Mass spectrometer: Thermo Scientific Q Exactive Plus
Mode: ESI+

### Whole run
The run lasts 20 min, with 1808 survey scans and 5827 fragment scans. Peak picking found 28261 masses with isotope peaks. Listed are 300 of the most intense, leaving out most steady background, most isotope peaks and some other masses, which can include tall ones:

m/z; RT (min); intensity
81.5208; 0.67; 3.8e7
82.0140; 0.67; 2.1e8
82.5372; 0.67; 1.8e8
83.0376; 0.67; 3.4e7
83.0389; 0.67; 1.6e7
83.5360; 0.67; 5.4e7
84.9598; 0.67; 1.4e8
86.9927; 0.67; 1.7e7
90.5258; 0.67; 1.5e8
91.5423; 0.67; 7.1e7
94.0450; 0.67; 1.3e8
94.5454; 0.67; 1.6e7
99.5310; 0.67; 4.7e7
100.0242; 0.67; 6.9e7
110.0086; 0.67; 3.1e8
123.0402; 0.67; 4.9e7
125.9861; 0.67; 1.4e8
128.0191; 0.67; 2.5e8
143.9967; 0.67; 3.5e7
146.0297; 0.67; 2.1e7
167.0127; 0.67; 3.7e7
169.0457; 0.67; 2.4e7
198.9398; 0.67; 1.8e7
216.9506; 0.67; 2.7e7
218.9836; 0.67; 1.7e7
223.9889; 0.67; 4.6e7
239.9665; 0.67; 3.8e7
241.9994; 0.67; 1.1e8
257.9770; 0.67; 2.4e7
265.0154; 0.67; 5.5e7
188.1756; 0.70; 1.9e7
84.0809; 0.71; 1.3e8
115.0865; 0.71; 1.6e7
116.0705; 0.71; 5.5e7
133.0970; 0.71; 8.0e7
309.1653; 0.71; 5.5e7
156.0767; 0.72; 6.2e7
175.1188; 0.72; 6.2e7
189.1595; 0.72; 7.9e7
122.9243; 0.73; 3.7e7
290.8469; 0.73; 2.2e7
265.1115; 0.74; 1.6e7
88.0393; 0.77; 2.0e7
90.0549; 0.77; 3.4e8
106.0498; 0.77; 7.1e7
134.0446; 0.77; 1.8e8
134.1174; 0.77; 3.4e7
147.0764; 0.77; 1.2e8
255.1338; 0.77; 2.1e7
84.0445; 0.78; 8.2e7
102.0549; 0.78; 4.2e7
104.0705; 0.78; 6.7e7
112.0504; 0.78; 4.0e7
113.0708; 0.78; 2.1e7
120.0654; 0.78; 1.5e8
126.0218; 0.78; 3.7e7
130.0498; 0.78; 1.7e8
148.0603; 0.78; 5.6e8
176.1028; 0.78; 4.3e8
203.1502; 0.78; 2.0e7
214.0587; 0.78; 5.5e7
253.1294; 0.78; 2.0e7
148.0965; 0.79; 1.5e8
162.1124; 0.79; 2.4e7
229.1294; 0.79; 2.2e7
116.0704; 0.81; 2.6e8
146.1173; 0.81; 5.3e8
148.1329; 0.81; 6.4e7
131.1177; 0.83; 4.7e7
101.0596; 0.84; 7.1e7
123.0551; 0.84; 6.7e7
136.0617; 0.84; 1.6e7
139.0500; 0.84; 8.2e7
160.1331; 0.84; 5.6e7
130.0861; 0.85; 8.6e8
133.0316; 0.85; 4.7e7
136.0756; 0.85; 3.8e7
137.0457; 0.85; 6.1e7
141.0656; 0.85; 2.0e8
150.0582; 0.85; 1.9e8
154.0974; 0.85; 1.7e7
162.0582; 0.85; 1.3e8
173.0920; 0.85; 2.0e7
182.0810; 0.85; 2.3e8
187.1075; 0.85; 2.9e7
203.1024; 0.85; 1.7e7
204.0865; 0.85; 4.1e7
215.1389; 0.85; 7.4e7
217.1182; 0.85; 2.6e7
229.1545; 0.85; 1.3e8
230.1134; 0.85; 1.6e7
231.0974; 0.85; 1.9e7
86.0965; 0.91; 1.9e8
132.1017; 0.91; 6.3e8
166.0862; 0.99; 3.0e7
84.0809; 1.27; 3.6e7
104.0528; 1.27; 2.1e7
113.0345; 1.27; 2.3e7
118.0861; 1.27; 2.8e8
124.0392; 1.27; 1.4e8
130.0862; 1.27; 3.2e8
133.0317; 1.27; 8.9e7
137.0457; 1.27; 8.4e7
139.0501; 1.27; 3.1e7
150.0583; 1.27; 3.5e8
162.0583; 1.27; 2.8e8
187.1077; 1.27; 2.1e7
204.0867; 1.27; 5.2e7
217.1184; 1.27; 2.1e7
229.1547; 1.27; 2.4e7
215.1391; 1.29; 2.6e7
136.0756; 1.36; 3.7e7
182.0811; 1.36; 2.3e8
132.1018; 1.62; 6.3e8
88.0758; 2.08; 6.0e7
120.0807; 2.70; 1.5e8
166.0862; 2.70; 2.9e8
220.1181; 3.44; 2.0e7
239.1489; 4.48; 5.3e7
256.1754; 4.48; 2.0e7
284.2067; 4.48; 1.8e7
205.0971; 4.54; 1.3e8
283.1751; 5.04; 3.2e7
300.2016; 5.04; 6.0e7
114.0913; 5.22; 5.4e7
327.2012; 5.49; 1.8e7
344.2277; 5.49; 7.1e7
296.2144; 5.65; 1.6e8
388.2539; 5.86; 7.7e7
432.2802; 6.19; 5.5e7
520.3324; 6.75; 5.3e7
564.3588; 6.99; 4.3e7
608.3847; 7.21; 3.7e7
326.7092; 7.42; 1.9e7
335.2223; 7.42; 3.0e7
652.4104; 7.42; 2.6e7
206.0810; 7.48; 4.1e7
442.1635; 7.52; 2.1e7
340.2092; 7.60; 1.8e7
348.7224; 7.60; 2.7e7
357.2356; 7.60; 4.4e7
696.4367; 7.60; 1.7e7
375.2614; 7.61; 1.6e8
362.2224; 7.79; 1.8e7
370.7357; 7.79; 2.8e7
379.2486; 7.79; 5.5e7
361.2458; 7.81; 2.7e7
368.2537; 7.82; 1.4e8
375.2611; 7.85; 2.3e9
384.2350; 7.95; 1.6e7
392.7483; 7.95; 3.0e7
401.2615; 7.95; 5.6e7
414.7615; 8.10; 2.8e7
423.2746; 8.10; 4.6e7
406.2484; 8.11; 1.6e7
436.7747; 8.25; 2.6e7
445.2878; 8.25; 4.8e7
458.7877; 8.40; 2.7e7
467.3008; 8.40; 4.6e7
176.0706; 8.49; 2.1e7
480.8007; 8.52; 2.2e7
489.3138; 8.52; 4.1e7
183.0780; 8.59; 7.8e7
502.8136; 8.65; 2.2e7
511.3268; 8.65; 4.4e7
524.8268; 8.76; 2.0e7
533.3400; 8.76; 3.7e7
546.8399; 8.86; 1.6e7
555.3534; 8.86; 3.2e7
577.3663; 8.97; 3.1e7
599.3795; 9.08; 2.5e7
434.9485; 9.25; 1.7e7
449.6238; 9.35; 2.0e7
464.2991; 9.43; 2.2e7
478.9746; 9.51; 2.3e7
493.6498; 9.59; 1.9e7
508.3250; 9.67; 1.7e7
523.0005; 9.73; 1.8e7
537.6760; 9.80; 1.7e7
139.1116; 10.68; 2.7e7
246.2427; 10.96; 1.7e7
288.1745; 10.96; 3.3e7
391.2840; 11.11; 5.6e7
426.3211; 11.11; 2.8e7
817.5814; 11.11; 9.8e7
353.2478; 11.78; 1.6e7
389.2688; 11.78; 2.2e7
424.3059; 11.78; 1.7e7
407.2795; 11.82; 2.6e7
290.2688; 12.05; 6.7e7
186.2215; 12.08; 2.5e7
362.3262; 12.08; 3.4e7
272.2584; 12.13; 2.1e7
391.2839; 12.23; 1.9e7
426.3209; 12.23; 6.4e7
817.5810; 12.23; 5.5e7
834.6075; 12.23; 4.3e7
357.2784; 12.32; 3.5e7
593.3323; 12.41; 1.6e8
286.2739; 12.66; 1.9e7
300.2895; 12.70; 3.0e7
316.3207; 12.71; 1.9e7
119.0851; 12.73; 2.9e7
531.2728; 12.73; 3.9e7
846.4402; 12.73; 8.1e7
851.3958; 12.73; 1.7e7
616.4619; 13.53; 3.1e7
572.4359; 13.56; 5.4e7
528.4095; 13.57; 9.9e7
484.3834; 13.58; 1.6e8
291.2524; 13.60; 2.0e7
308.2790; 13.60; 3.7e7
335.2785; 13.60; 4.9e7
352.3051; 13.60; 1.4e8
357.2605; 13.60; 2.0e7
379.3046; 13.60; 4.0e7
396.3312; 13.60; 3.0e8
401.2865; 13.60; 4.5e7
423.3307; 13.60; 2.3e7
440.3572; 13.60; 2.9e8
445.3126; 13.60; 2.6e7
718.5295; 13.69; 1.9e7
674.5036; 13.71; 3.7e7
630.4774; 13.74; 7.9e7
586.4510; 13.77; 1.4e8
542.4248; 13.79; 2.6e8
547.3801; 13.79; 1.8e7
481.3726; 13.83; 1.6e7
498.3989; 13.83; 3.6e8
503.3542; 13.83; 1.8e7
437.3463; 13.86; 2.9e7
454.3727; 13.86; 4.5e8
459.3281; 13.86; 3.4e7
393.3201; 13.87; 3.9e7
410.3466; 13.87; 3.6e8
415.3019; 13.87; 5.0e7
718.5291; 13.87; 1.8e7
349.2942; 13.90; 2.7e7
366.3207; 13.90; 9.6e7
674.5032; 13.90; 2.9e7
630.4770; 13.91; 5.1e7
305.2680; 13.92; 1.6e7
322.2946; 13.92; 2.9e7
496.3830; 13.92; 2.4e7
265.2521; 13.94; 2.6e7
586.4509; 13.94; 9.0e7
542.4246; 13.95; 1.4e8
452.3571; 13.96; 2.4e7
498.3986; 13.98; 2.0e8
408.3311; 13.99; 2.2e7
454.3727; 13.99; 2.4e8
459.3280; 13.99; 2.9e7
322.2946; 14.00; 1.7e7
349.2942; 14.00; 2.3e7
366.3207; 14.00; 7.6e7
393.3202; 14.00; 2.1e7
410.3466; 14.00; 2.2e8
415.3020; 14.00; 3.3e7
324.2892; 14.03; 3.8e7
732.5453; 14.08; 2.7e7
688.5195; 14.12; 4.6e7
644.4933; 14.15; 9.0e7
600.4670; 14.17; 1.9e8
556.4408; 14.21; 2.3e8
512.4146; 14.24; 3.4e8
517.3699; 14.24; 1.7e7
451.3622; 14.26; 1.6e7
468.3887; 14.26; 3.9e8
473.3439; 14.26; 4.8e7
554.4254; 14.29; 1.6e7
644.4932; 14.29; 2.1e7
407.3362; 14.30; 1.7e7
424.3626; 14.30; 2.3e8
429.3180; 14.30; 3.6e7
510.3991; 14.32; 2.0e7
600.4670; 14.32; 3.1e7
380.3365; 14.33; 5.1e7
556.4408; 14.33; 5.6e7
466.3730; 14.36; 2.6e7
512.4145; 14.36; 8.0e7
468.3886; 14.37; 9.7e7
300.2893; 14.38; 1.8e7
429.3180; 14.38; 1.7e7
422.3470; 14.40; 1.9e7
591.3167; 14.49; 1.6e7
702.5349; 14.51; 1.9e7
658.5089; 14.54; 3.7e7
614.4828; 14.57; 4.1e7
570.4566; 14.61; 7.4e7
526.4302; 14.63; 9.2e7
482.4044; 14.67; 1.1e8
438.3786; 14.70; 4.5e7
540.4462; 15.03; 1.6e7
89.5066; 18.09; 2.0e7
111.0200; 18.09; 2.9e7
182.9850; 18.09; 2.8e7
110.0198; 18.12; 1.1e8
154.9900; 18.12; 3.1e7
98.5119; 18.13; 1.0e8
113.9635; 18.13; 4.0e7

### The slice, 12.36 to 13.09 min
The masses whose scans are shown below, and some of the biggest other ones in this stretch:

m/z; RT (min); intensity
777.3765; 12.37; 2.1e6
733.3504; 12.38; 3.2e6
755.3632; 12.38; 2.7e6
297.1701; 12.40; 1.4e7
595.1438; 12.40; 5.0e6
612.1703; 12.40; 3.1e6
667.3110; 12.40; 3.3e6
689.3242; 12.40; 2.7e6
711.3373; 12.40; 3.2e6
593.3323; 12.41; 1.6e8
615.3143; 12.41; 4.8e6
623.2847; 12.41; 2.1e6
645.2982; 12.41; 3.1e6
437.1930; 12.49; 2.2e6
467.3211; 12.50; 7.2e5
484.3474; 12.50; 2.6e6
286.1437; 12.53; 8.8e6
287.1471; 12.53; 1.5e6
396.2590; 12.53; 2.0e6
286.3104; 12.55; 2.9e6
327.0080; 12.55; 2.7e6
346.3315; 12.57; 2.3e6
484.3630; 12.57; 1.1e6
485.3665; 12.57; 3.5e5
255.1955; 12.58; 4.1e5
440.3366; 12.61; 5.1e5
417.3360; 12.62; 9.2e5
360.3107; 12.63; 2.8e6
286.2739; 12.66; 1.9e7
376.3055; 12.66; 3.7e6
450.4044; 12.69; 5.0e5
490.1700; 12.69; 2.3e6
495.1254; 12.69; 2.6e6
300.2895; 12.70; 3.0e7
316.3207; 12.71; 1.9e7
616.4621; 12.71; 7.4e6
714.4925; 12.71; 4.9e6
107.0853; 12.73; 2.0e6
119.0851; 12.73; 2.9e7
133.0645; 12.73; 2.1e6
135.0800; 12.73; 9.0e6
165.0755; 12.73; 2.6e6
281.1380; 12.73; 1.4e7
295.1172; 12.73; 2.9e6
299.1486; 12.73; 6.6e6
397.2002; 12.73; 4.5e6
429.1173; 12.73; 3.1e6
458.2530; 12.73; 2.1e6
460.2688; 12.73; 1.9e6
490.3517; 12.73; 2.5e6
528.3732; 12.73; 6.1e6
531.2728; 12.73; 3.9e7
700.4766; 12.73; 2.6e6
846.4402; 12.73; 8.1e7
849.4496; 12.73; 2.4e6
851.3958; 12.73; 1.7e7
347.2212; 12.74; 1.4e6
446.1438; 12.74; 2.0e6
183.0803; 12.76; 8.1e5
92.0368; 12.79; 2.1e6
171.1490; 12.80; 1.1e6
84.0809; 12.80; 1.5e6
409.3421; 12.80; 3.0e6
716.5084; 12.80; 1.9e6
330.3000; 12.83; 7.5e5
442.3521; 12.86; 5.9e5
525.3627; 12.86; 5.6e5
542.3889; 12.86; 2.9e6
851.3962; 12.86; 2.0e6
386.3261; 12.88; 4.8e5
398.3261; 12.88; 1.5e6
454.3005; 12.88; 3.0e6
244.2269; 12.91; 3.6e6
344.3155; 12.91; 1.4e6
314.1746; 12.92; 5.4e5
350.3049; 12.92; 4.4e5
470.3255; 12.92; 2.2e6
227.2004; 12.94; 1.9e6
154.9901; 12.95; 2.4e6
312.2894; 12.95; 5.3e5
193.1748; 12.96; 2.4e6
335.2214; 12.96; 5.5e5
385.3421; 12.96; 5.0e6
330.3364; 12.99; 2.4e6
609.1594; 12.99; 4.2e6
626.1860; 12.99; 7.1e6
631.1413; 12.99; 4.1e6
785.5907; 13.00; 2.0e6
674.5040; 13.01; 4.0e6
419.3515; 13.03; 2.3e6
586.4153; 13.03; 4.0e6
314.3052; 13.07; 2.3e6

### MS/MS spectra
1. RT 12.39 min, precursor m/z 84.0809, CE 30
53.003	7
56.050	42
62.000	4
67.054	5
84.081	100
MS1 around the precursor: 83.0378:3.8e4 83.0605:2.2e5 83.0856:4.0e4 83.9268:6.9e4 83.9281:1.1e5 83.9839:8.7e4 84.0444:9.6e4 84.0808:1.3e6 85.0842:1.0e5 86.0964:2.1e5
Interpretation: Ion formula C5H10N+; adduct and structure open.
Possible structures for C5H9N [M+H]+ (probability): Pentanenitrile, CCCCC#N: 0.16; 2-methyl-3-methylideneazetidine, C=C1CNC1C: 0.04; not listed: 0.80
Peaks: m/z 84.081 C5H10N+ (precursor); m/z 67.054 C5H7+ (loss of NH3); m/z 56.050 C3H6N+ (loss of C2H4)

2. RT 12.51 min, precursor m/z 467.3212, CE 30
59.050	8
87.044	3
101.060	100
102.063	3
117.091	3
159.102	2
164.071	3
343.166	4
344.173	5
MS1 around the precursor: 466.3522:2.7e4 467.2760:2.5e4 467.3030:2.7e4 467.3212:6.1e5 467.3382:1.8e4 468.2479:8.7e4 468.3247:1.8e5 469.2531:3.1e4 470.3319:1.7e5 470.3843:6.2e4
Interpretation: Ion C23H47O9+, likely [M+H]+ of C23H46O9; structure open.
Possible structures for C23H46O9 [M+H]+ (probability): CC(=O)OC(C)COC(C)COC(C)COC(C)COC(C)COC(C)COC(C)CO (in silico): 0.10; CC(=O)OCC(C)OCC(C)OCC(C)OCC(C)OCC(C)OCC(C)OCC(C)O (in silico): 0.04; not listed: 0.86
Peaks: m/z 101.060 C5H9O2+; m/z 59.050 C3H7O+

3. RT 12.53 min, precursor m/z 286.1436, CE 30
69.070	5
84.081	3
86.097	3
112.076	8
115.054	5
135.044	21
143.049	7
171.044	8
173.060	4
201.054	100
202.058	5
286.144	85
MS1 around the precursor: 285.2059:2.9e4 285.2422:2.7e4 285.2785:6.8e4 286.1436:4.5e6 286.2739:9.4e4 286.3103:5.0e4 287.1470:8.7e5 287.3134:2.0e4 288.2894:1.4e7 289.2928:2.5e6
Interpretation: Piperine, C17H19NO3, [M+H]+, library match (level 2). SMILES O=C(C=CC=Cc1ccc2c(c1)OCO2)N1CCCCC1. (Alkaloids and derivatives).
Peaks: m/z 286.144 C17H20NO3+ (precursor); m/z 201.054 C12H9O3+ (loss of C5H11N); m/z 173.060 C11H9O2+ (loss of C6H11NO); m/z 171.044 C11H7O2+ (loss of C6H13NO); m/z 143.049 C10H7O+ (loss of C7H13NO2); m/z 135.044 C8H7O2+ (loss of C9H13NO); m/z 115.054 C9H7+ (loss of C8H13NO3); m/z 112.076 C6H10NO+ (loss of C11H10O2); m/z 86.097 C5H12N+; m/z 84.081 C5H10N+ tetrahydropyridinium (piperidine type); m/z 69.070 C5H9+

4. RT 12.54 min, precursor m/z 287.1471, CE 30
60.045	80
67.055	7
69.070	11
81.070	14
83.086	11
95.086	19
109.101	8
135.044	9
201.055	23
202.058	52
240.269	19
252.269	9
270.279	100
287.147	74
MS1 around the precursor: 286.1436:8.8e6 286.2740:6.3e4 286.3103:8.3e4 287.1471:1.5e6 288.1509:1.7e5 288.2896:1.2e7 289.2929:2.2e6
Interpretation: Ion formula C17H20NO3+; adduct and structure open. What was isolated is the M+1 isotope of that ion.

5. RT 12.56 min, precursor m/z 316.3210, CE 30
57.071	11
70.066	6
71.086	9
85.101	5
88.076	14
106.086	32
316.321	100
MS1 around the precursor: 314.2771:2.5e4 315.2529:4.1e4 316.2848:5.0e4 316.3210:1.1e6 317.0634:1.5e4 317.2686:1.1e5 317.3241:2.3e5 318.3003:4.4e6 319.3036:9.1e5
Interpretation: Ion formula C19H42NO2+; adduct and structure open.
Peaks: m/z 316.321 C19H42NO2+ (precursor); m/z 85.101 C6H13+; m/z 71.086 C5H11+; m/z 57.071 C4H9+

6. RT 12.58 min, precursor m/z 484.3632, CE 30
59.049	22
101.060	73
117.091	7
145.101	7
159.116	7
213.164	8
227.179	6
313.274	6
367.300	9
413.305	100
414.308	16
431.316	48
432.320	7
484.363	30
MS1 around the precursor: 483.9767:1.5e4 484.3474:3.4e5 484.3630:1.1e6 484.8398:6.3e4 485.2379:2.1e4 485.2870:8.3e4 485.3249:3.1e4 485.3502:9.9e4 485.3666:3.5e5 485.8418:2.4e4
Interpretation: Ion C27H50NO6+, likely [M+NH4]+ of C27H46O6; structure open. Class: Steroids and steroid derivatives.
Possible structures for C27H46O6 [M+NH4]+ (probability): CC(CCC(O)C(C)C(=O)O)C1CCC2C3C(O)CC4CC(O)CCC4(C)C3CC(O)C12C: 0.13; CC(CCCC(C)(O)C(=O)O)C1CCC2C3C(O)CC4CC(O)CCC4(C)C3CC(O)C12C: 0.11; CC(CCC(O)C(C)C(=O)O)C1C(O)CC2C3C(O)CC4CC(O)CCC4(C)C3CCC21C: 0.03; not listed: 0.73
Peaks: m/z 484.363 C27H50NO6+ (precursor); m/z 431.316 C27H43O4+ (loss of 2 H2O + NH3); m/z 413.305 C27H41O3+; m/z 367.300 C26H39O+; m/z 313.274 C19H37O3+ (loss of C8H13NO3); m/z 227.179 C17H23+; m/z 213.164 C16H21+; m/z 159.116 C12H15+; m/z 145.101 C11H13+; m/z 117.091 C6H13O2+; m/z 101.060 C5H9O2+; m/z 59.049 C3H7O+

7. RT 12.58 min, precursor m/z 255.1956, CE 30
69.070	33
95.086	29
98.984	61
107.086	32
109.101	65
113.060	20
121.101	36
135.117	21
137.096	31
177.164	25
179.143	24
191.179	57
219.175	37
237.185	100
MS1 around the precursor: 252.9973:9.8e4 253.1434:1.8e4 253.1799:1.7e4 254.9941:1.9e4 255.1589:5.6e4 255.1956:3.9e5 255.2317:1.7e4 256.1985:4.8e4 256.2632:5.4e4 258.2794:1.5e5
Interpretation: Ion C15H27O3+, likely [M+H]+ of C15H26O3; structure open.
Peaks: m/z 237.185 C15H25O2+ (loss of H2O); m/z 219.175 C15H23O+ (loss of 2 H2O); m/z 191.179 C14H23+ (loss of CH2O2 + H2O); m/z 179.143 C12H19O+ (loss of C3H8O2); m/z 177.164 C13H21+ (loss of C2H6O3); m/z 137.096 C9H13O+ (loss of C6H14O2); m/z 135.117 C10H15+ (loss of C5H12O3); m/z 121.101 C9H13+ (loss of C6H14O3); m/z 113.060 C6H9O2+ (loss of C9H18O); m/z 109.101 C8H13+ (loss of C7H14O3); m/z 107.086 C8H11+ (loss of C7H16O3); m/z 95.086 C7H11+ (loss of C8H16O3); m/z 69.070 C5H9+ (loss of C10H18O3)

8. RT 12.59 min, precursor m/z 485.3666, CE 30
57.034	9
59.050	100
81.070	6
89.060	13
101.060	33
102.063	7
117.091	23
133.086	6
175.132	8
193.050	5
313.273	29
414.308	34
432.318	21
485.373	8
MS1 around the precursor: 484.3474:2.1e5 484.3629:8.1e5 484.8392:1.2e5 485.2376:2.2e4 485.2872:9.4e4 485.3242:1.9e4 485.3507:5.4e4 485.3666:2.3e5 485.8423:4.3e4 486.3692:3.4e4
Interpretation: Ion C27H50NO6+, likely [M+NH4]+ of C27H46O6; structure open. Class: Steroids and steroid derivatives. What was isolated is the M+1 isotope of that ion. The spectrum may be mixed.

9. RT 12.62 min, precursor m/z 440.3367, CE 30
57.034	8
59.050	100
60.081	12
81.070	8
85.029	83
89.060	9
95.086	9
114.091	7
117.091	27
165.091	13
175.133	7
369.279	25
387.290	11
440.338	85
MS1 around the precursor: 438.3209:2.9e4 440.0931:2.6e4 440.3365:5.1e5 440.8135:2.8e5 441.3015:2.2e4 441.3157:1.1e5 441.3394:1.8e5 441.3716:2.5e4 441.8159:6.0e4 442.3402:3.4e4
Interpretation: Lipid: CAR 18:2;O (C25H45NO5, [M+H]+).
Peaks: m/z 440.338 C25H46NO5+ (precursor); m/z 387.290 C25H39O3+ (loss of 2 H2O + NH3); m/z 369.279 C25H37O2+; m/z 175.133 C9H19O3+; m/z 165.091 C10H13O2+; m/z 117.091 C6H13O2+; m/z 114.091 C6H12NO+; m/z 95.086 C7H11+; m/z 85.029 C4H5O2+; m/z 81.070 C6H9+; m/z 60.081 C3H10N+; m/z 59.050 C3H7O+; m/z 57.034 C3H5O+

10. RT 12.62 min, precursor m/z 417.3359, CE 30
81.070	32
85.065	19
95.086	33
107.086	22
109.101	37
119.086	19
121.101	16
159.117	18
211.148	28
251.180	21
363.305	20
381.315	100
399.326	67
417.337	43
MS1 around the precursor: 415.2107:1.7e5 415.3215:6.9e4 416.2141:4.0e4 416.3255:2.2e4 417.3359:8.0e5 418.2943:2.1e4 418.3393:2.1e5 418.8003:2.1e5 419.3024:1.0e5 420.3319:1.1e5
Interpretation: Ion formula C27H45O3+; adduct and structure open. Class: Steroids and steroid derivatives.
Peaks: m/z 417.337 C27H45O3+ (precursor); m/z 399.326 C27H43O2+ (loss of H2O); m/z 381.315 C27H41O+ (loss of 2 H2O); m/z 363.305 C27H39+ (loss of 3 H2O); m/z 211.148 C16H19+; m/z 159.117 C12H15+; m/z 121.101 C9H13+; m/z 119.086 C9H11+; m/z 109.101 C8H13+; m/z 107.086 C8H11+; m/z 95.086 C7H11+; m/z 85.065 C5H9O+; m/z 81.070 C6H9+

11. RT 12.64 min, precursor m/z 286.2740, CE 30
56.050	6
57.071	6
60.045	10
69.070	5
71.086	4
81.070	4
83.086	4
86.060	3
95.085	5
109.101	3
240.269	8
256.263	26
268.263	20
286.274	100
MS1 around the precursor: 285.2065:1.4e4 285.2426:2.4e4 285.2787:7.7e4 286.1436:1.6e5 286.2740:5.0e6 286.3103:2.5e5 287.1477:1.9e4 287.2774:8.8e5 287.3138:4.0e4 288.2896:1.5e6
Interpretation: Ion formula C17H36NO2+; adduct and structure open. Class: Organooxygen compounds.
Peaks: m/z 286.274 C17H36NO2+ (precursor); m/z 268.263 C17H34NO+ (loss of H2O); m/z 256.263 C16H34NO+ (loss of CH2O); m/z 240.269 C16H34N+ (loss of CH2O2); m/z 109.101 C8H13+; m/z 95.085 C7H11+; m/z 86.060 C4H8NO+; m/z 83.086 C6H11+; m/z 81.070 C6H9+; m/z 71.086 C5H11+; m/z 69.070 C5H9+; m/z 60.045 C2H6NO+; m/z 57.071 C4H9+; m/z 56.050 C3H6N+

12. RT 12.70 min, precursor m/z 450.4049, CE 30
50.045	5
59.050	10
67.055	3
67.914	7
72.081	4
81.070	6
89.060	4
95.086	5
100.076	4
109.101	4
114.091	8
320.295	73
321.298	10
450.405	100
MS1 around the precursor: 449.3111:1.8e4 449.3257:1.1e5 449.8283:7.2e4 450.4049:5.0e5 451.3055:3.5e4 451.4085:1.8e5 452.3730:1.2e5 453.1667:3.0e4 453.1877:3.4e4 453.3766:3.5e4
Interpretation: Ion formula probably C27H52N3O2+.
Peaks: m/z 450.405 C27H52N3O2+ (precursor); m/z 320.295 C21H38NO+ (loss of C6H14N2O); m/z 114.091 C6H12NO+; m/z 109.101 C8H13+; m/z 100.076 C5H10NO+; m/z 95.086 C7H11+; m/z 81.070 C6H9+; m/z 72.081 C4H10N+; m/z 67.055 C5H7+; m/z 59.050 C3H7O+

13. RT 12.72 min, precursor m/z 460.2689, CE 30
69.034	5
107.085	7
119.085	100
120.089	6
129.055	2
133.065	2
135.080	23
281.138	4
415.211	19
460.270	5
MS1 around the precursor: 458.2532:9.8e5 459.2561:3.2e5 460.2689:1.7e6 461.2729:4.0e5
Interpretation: Formula only (level 4): ion C26H38NO6+; adduct uncertain.
Peaks: m/z 460.270 C26H38NO6+ (precursor); m/z 415.211 C24H31O6+ (loss of C2H7N); m/z 281.138 C15H21O5+ (loss of C11H17NO); m/z 135.080 C9H11O+; m/z 119.085 C9H11+; m/z 107.085 C8H11+; m/z 69.034 C4H5O+

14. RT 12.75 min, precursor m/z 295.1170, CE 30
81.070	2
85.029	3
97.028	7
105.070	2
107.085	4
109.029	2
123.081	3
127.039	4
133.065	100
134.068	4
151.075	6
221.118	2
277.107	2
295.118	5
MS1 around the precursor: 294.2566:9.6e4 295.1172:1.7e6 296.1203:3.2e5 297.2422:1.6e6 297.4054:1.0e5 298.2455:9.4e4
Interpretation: Ion formula C15H19O6+; adduct and structure open.
Peaks: m/z 295.118 C15H19O6+ (precursor); m/z 151.075 C9H11O2+ (loss of C6H8O4); m/z 133.065 C9H9O+ (loss of C6H10O5); m/z 127.039 C6H7O3+ (loss of C9H12O3); m/z 107.085 C8H11+ (loss of C7H8O6); m/z 97.028 C5H5O2+ (loss of C10H14O4)

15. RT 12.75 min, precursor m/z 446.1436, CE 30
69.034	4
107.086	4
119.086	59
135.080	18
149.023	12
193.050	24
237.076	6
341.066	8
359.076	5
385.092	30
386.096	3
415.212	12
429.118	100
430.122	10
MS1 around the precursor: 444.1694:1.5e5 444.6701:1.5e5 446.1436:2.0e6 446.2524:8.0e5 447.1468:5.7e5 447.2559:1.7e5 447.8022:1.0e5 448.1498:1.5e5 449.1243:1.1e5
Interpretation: Ion formula C22H24NO9+; adduct and structure open. This ion alone may not settle the call.
Peaks: m/z 429.118 C22H21O9+ (loss of NH3); m/z 385.092 C20H17O8+ (loss of C2H7NO); m/z 359.076 C18H15O8+ (loss of C4H9NO); m/z 341.066 C18H13O7+ (loss of C4H11NO2); m/z 237.076 C12H13O5+; m/z 193.050 C10H9O4+; m/z 149.023 C8H5O3+; m/z 135.080 C9H11O+; m/z 119.086 C9H11+; m/z 107.086 C8H11+; m/z 69.034 C4H5O+

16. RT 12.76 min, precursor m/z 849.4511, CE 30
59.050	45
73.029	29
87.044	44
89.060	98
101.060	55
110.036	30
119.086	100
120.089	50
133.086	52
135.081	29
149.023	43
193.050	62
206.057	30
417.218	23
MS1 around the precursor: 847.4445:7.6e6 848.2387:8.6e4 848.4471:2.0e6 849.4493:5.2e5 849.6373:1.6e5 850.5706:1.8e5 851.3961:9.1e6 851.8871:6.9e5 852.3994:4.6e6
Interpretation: Low-mass fragments fit 135.081 C9H11O+, 119.086 C9H11+, 101.060 C5H9O2+, 89.060 C4H9O2+, 87.044 C4H7O2+, 73.029 C3H5O2+, 59.050 C3H7O+. Possible markers: 89.060 (polyethylene glycol unit). Formula: undetermined. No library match.

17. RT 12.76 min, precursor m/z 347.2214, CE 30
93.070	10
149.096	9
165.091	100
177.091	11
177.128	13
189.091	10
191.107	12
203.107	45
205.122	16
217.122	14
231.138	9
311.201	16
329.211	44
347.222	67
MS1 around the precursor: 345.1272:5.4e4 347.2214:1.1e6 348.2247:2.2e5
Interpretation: Ion formula C21H31O4+; adduct and structure open.
Peaks: m/z 347.222 C21H31O4+ (precursor); m/z 329.211 C21H29O3+ (loss of H2O); m/z 311.201 C21H27O2+ (loss of 2 H2O); m/z 231.138 C15H19O2+ (loss of C6H12O2); m/z 217.122 C14H17O2+ (loss of C7H14O2); m/z 205.122 C13H17O2+ (loss of C8H14O2); m/z 203.107 C13H15O2+ (loss of C8H16O2); m/z 191.107 C12H15O2+ (loss of C9H16O2); m/z 189.091 C12H13O2+ (loss of C9H18O2); m/z 177.128 C12H17O+ (loss of C9H14O3); m/z 177.091 C11H13O2+ (loss of C10H18O2); m/z 165.091 C10H13O2+ (loss of C11H18O2); m/z 149.096 C10H13O+ (loss of C11H18O3); m/z 93.070 C7H9+

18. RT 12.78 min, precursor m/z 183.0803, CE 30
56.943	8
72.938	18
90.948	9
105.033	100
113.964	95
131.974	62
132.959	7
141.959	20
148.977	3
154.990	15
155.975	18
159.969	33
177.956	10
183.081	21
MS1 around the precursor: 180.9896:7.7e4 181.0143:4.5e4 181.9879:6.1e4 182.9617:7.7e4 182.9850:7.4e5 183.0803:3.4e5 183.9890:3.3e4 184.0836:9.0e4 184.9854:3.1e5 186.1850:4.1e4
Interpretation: Likely Benzophenone, O=C(c1ccccc1)c1ccccc1 (C13H10O, [M+H]+). Some main peaks are unassigned, so the spectrum may be mixed. The spectrum may be mixed.

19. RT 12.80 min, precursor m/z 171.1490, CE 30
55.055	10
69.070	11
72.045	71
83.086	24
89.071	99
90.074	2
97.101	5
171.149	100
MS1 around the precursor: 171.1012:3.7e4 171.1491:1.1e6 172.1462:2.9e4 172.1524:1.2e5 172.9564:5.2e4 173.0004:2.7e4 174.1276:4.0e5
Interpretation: Ion C9H19N2O+, likely [M+H]+ of C9H18N2O; structure open.
Possible structures for C9H18N2O [M+H]+ (probability): 3-Cyclohexyl-1,1-dimethylurea, CN(C)C(=O)NC1CCCCC1: 0.28; not listed: 0.72
Peaks: m/z 171.149 C9H19N2O+ (precursor); m/z 97.101 C7H13+ (loss of C2H6N2O); m/z 89.071 C3H9N2O+ (loss of C6H10); m/z 83.086 C6H11+ (loss of C3H8N2O); m/z 72.045 C3H6NO+ (loss of C6H13N); m/z 69.070 C5H9+ (loss of C4H10N2O); m/z 55.055 C4H7+ (loss of C5H12N2O)

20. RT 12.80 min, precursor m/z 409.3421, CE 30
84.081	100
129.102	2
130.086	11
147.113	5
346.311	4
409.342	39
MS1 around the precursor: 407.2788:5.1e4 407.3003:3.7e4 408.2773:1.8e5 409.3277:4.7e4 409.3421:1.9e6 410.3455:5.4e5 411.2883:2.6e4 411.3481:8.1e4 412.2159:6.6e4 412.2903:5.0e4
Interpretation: Ion C24H45N2O3+, likely [M+H]+ of C24H44N2O3; structure open. Class: Carboxylic acids and derivatives.
Peaks: m/z 409.342 C24H45N2O3+ (precursor); m/z 346.311 C23H40NO+ (loss of CH5NO2); m/z 147.113 C6H15N2O2+; m/z 130.086 C6H12NO2+; m/z 84.081 C5H10N+

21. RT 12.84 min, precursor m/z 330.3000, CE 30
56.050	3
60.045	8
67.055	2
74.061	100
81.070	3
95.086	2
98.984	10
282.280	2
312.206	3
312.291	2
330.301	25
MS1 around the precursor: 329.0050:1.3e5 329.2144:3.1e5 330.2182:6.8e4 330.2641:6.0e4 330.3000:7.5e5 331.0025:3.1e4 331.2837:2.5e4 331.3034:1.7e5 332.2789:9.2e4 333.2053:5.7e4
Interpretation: Ion formula C19H40NO3+; adduct and structure open.
Peaks: m/z 330.301 C19H40NO3+ (precursor); m/z 74.061 C3H8NO+; m/z 60.045 C2H6NO+

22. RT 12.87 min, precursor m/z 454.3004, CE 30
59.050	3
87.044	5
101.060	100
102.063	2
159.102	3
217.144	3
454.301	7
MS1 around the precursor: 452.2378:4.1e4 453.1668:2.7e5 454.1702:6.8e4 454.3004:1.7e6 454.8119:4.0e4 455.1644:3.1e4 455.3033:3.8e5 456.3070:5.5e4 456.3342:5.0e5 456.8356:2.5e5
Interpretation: C21H44NO9+ fits the precursor's mass; [M+NH4]+ of C21H40O9. Structure not assigned.
Peaks: m/z 454.301 C21H44NO9+ (precursor); m/z 101.060 C5H9O2+; m/z 87.044 C4H7O2+

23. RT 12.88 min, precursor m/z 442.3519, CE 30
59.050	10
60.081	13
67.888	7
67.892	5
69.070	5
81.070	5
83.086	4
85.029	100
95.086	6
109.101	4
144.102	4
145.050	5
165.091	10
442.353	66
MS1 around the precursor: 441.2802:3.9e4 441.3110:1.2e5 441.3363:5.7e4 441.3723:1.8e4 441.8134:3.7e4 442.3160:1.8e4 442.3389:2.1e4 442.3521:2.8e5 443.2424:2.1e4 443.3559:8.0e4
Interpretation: Lipid: CAR 18:1;O (C25H47NO5, [M+H]+).
Peaks: m/z 442.353 C25H48NO5+ (precursor); m/z 165.091 C10H13O2+; m/z 145.050 C6H9O4+; m/z 144.102 C7H14NO2+; m/z 109.101 C8H13+; m/z 95.086 C7H11+; m/z 85.029 C4H5O2+; m/z 83.086 C6H11+; m/z 81.070 C6H9+; m/z 69.070 C5H9+; m/z 60.081 C3H10N+; m/z 59.050 C3H7O+

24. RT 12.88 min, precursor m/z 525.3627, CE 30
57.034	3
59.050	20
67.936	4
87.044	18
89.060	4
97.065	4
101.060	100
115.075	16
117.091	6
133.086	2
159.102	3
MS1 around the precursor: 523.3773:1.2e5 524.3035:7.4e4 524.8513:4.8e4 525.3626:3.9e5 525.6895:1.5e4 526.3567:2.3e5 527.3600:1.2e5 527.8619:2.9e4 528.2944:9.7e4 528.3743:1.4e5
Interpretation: Ion formula C26H53O10+; adduct and structure open. Class: Carboxylic acids and derivatives.
Possible structures for C26H52O10 [M+H]+ (probability): CC(=O)OCCCOCCCOCCCOCCCOCCCOCCCOCCCOCCCO: 0.14; not listed: 0.86
Peaks: m/z 117.091 C6H13O2+; m/z 115.075 C6H11O2+; m/z 101.060 C5H9O2+; m/z 87.044 C4H7O2+; m/z 59.050 C3H7O+

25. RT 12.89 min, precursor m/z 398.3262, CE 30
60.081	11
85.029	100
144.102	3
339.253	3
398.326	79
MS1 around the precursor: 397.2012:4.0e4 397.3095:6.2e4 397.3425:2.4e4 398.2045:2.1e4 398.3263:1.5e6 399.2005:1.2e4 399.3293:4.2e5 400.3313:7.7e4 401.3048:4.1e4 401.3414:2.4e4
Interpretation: Ion formula C23H44NO4+; adduct and structure open. Class: Fatty Acyls.
Peaks: m/z 398.326 C23H44NO4+ (precursor); m/z 85.029 C4H5O2+; m/z 60.081 C3H10N+

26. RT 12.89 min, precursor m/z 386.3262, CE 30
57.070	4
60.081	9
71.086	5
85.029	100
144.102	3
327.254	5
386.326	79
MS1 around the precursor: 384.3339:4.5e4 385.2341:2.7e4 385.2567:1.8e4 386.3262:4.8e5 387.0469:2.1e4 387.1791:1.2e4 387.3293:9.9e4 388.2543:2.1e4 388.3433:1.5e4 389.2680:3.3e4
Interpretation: [M+H]+ of CAR 15:0, C22H43NO4 (rule-based lipid annotation). Branching and the place of the chain on the backbone are not determined.
Peaks: m/z 386.326 C22H44NO4+ (precursor); m/z 327.254 C19H35O4+ (loss of C3H9N); m/z 85.029 C4H5O2+; m/z 71.086 C5H11+; m/z 60.081 C3H10N+; m/z 57.070 C4H9+

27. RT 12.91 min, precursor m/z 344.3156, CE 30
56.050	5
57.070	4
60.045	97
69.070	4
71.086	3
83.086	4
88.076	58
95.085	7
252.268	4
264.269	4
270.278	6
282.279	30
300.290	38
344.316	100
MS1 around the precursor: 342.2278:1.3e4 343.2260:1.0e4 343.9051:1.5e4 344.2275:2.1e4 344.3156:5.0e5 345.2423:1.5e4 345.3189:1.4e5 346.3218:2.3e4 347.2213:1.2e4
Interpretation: Ion C20H42NO3+, likely [M+H]+ of C20H41NO3; structure open.
Possible structures for C20H41NO3 [M+H]+ (probability): 4-(hydroxymethyl)-2-methyl-6-tetradecyl-1,3-oxazinan-5-ol, CCCCCCCCCCCCCCC1OC(C)NC(CO)C1O: 0.39; not listed: 0.61
Peaks: m/z 344.316 C20H42NO3+ (precursor); m/z 300.290 C18H38NO2+ (loss of C2H4O); m/z 282.279 C18H36NO+ (loss of C2H6O2); m/z 270.278 C17H36NO+ (loss of C3H6O2); m/z 264.269 C18H34N+; m/z 252.268 C17H34N+ (loss of C3H8O3); m/z 95.085 C7H11+; m/z 88.076 C4H10NO+; m/z 83.086 C6H11+; m/z 60.045 C2H6NO+; m/z 57.070 C4H9+; m/z 56.050 C3H6N+

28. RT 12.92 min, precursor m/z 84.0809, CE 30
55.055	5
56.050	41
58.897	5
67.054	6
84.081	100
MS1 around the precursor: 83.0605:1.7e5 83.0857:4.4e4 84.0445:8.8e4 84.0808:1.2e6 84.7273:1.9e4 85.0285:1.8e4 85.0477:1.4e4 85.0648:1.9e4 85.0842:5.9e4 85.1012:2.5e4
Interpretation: Ion formula C5H10N+; adduct and structure open.
Possible structures (probability): Prolinol, OCC1CCCN1 as [M+H-H2O]+: 0.21; piperidin-3-ol, OC1CCCNC1 as [M+H-H2O]+: 0.10; Tetrahydropyridine, C1=CNCCC1 as [M+H]+: 0.05; not listed: 0.64
Peaks: m/z 84.081 C5H10N+ (precursor); m/z 67.054 C5H7+ (loss of NH3); m/z 56.050 C3H6N+ (loss of C2H4); m/z 55.055 C4H7+ (loss of CH3N)

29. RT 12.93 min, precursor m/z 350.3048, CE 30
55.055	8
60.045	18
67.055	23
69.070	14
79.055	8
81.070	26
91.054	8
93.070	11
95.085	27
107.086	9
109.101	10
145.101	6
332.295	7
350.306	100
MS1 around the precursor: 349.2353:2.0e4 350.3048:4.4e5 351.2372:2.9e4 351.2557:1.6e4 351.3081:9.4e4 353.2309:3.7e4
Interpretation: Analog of rosiptor (C=C1CCC2C(CN)C(C3(C)CCC(O)CC3CO)CCC12C); mass difference +28.0313, +C2H4. Formula C22H39NO2, [M+H]+. Treat the relationship as a lead only.
Peaks: m/z 350.306 C22H40NO2+ (precursor); m/z 332.295 C22H38NO+ (loss of H2O); m/z 145.101 C11H13+; m/z 109.101 C8H13+; m/z 107.086 C8H11+; m/z 95.085 C7H11+; m/z 93.070 C7H9+; m/z 91.054 C7H7+; m/z 81.070 C6H9+; m/z 79.055 C6H7+; m/z 69.070 C5H9+; m/z 67.055 C5H7+; m/z 55.055 C4H7+

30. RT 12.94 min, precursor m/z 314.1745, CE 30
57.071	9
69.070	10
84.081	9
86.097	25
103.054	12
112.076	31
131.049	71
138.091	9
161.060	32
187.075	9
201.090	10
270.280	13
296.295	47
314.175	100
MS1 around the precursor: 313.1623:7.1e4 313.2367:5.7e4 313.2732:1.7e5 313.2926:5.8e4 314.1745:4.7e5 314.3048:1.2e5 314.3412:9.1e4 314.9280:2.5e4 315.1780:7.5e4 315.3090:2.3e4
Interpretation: Ion formula probably C19H24NO3+.
Peaks: m/z 314.175 C19H24NO3+ (precursor); m/z 201.090 C13H13O2+ (loss of C6H11NO); m/z 187.075 C12H11O2+ (loss of C7H13NO); m/z 161.060 C10H9O2+ (loss of C9H15NO); m/z 138.091 C8H12NO+ (loss of C11H12O2); m/z 131.049 C9H7O+ (loss of C10H17NO2); m/z 112.076 C6H10NO+; m/z 103.054 C8H7+; m/z 86.097 C5H12N+; m/z 84.081 C5H10N+; m/z 69.070 C5H9+; m/z 57.071 C4H9+

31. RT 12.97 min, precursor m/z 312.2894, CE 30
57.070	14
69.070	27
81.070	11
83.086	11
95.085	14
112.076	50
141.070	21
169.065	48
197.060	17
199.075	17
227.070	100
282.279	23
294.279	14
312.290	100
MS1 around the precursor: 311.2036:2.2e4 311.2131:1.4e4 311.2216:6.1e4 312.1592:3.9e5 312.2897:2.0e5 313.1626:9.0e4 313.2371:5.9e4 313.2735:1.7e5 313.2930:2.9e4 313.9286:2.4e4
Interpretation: Ion C19H38NO2+, likely [M+H]+ of C19H37NO2; structure open. The spectrum may be mixed.

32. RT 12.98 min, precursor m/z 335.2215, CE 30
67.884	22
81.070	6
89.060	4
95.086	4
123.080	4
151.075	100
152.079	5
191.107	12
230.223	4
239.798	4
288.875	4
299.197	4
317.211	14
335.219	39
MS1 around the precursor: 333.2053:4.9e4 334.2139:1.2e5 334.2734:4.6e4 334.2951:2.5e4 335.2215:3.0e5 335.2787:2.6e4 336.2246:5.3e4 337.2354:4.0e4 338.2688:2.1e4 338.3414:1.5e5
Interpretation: Ion formula C20H31O4+; adduct and structure open. Class: Benzopyrans.
Peaks: m/z 335.219 C20H31O4+ (precursor); m/z 317.211 C20H29O3+ (loss of H2O); m/z 191.107 C12H15O2+ (loss of C8H16O2); m/z 151.075 C9H11O2+ (loss of C11H20O2); m/z 81.070 C6H9+

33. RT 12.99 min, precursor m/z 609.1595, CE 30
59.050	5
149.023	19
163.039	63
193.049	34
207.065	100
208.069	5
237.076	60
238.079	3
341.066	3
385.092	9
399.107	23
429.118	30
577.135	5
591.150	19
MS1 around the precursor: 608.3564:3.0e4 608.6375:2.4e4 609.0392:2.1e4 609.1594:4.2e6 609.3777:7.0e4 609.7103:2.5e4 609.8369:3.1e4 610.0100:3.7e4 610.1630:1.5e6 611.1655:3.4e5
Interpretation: Ion C31H29O13+, likely [M+H]+ of C31H28O13; structure open.
Peaks: m/z 591.150 C31H27O12+ (loss of H2O); m/z 577.135 C30H25O12+ (loss of CH4O); m/z 429.118 C22H21O9+ (loss of C9H8O4); m/z 399.107 C21H19O8+; m/z 385.092 C20H17O8+; m/z 237.076 C12H13O5+; m/z 207.065 C11H11O4+; m/z 193.049 C10H9O4+; m/z 163.039 C9H7O3+; m/z 149.023 C8H5O3+; m/z 59.050 C3H7O+

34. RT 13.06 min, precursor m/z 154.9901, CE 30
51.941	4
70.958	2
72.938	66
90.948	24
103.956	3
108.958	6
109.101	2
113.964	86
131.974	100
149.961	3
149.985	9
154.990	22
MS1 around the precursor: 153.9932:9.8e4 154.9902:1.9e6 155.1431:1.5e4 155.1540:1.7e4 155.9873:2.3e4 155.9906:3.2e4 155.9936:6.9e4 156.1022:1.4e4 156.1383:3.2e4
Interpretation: Reads as inorganic or metal-containing ion.

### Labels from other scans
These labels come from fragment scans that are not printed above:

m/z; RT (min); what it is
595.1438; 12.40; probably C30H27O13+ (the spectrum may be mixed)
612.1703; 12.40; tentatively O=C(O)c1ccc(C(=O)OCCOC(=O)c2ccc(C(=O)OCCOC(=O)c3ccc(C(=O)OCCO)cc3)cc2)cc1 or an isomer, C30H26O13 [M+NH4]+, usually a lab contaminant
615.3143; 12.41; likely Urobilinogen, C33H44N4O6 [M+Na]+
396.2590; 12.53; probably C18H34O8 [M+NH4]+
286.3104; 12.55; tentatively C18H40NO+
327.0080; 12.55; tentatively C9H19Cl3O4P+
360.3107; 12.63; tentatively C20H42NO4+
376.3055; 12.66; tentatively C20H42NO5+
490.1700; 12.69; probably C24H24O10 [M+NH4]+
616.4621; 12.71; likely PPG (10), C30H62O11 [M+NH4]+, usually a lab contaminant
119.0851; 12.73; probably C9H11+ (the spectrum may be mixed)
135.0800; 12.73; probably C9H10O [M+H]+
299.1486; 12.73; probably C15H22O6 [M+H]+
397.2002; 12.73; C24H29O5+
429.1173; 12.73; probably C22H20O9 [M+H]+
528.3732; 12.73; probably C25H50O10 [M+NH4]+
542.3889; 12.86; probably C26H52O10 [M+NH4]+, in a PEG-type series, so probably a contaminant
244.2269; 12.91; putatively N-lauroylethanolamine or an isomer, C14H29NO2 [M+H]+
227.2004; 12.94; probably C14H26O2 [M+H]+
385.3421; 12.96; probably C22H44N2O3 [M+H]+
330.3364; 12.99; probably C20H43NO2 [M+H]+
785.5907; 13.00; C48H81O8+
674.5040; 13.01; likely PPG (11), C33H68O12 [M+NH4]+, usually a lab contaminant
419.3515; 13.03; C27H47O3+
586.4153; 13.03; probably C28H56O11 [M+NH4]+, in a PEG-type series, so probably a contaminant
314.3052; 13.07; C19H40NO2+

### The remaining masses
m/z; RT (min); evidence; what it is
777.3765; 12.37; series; probably a PEG-type polymer or detergent, one of a series with steps of C2H4O
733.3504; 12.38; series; probably a PEG-type polymer or detergent, one of a series with steps of C2H4O
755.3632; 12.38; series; probably a PEG-type polymer or detergent, one of a series with steps of C2H4O
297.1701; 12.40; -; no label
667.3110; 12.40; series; probably a PEG-type polymer or detergent, one of a series with steps of C2H4O
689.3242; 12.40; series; probably a PEG-type polymer or detergent, one of a series with steps of C2H4O
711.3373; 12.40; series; probably a PEG-type polymer or detergent, one of a series with steps of C2H4O
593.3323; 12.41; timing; probably [M+H]+ of the molecule that gives 615.3143 (likely Urobilinogen)
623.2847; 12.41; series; probably a PEG-type polymer or detergent, one of a series with steps of C2H4O
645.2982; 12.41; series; probably a PEG-type polymer or detergent, one of a series with steps of C2H4O
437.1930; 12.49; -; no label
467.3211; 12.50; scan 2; probably C23H46O9 [M+H]+
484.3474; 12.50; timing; probably [M+NH4]+ of the molecule that gives 467.3211 (C23H46O9)
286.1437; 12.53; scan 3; putatively Piperine, C17H19NO3 [M+H]+
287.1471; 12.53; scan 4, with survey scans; probably an isotope peak of 286.1437
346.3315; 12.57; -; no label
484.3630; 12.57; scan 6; probably C27H46O6 [M+NH4]+
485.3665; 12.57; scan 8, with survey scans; probably an isotope peak of 484.3630
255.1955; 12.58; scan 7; probably C15H26O3 [M+H]+
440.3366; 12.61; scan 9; CAR 18:2;O, C25H45NO5 [M+H]+
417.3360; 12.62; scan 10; C27H45O3+
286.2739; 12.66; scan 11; C17H36NO2+
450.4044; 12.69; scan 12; tentatively C27H52N3O2+
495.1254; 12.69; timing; probably [M+Na]+ of the molecule that gives 490.1700 (C24H24O10)
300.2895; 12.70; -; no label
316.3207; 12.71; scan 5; C19H42NO2+
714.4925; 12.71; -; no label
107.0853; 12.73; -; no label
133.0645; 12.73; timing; probably an in-source fragment of the molecule that gives 295.1172 (C15H19O6+)
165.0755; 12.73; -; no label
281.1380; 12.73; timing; probably [M+H-H2O]+ of the molecule that gives 299.1486 (C15H22O6)
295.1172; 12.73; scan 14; C15H19O6+
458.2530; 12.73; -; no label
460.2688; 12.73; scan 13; C26H38NO6+
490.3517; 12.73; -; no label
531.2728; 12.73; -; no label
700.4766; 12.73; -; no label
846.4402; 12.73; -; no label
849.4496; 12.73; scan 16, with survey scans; probably an isotope peak of 846.4402
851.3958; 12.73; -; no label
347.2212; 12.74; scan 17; C21H31O4+
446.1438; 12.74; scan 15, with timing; probably [M+NH4]+ of the molecule that gives 429.1173 (C22H20O9)
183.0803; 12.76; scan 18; likely Benzophenone, C13H10O [M+H]+ (the spectrum may be mixed), usually a lab contaminant
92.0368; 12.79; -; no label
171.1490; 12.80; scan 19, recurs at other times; probably C9H18N2O [M+H]+ (perhaps background, or a peak's tail)
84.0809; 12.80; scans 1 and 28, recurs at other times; C5H10N+ (perhaps background, or a peak's tail)
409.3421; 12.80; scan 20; probably C24H44N2O3 [M+H]+
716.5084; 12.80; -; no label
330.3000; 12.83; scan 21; C19H40NO3+
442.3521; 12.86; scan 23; CAR 18:1;O, C25H47NO5 [M+H]+
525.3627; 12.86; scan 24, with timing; probably [M+H]+ of the molecule that gives 542.3889 (C26H52O10), in a PEG-type series, so probably a contaminant
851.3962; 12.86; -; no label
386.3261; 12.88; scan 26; CAR 15:0, C22H43NO4 [M+H]+
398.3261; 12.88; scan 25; C23H44NO4+
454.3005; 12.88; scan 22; probably C21H40O9 [M+NH4]+
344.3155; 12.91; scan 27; probably C20H41NO3 [M+H]+
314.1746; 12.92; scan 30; tentatively C19H24NO3+
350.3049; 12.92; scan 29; probably C22H39NO2 [M+H]+
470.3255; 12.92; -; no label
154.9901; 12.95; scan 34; probably an inorganic or metal-containing ion
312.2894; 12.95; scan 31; probably C19H37NO2 [M+H]+ (the spectrum may be mixed)
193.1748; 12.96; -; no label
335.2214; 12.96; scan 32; C20H31O4+
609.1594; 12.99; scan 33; probably C31H28O13 [M+H]+
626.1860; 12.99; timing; probably [M+NH4]+ of the molecule that gives 609.1594 (C31H28O13)
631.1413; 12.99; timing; probably [M+Na]+ of the molecule that gives 609.1594 (C31H28O13)

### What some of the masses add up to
- At 12.41 min, 2 masses probably come from one molecule, likely Urobilinogen (C33H44N4O6): 615.3143 [M+Na]+ and 593.3323 [M+H]+.
- At 12.50 min, 2 masses probably come from one molecule, C23H46O9: 467.3211 [M+H]+ and 484.3474 [M+NH4]+.
- At 12.69 min, 2 masses probably come from one molecule, C24H24O10: 490.1700 [M+NH4]+ and 495.1254 [M+Na]+.
- At 12.73 min, 2 masses probably come from one molecule, C15H22O6: 299.1486 [M+H]+ and 281.1380 [M+H-H2O]+.
- At 12.73 min, 2 masses probably come from one molecule, C22H20O9: 429.1173 [M+H]+ and 446.1438 [M+NH4]+.
- At 12.86 min, 2 masses probably come from one molecule, C26H52O10, in a PEG-type series, so probably a contaminant: 542.3889 [M+NH4]+ and 525.3627 [M+H]+.
- At 12.99 min, 3 masses probably come from one molecule, C31H28O13: 609.1594 [M+H]+, 631.1413 [M+Na]+ and 626.1860 [M+NH4]+.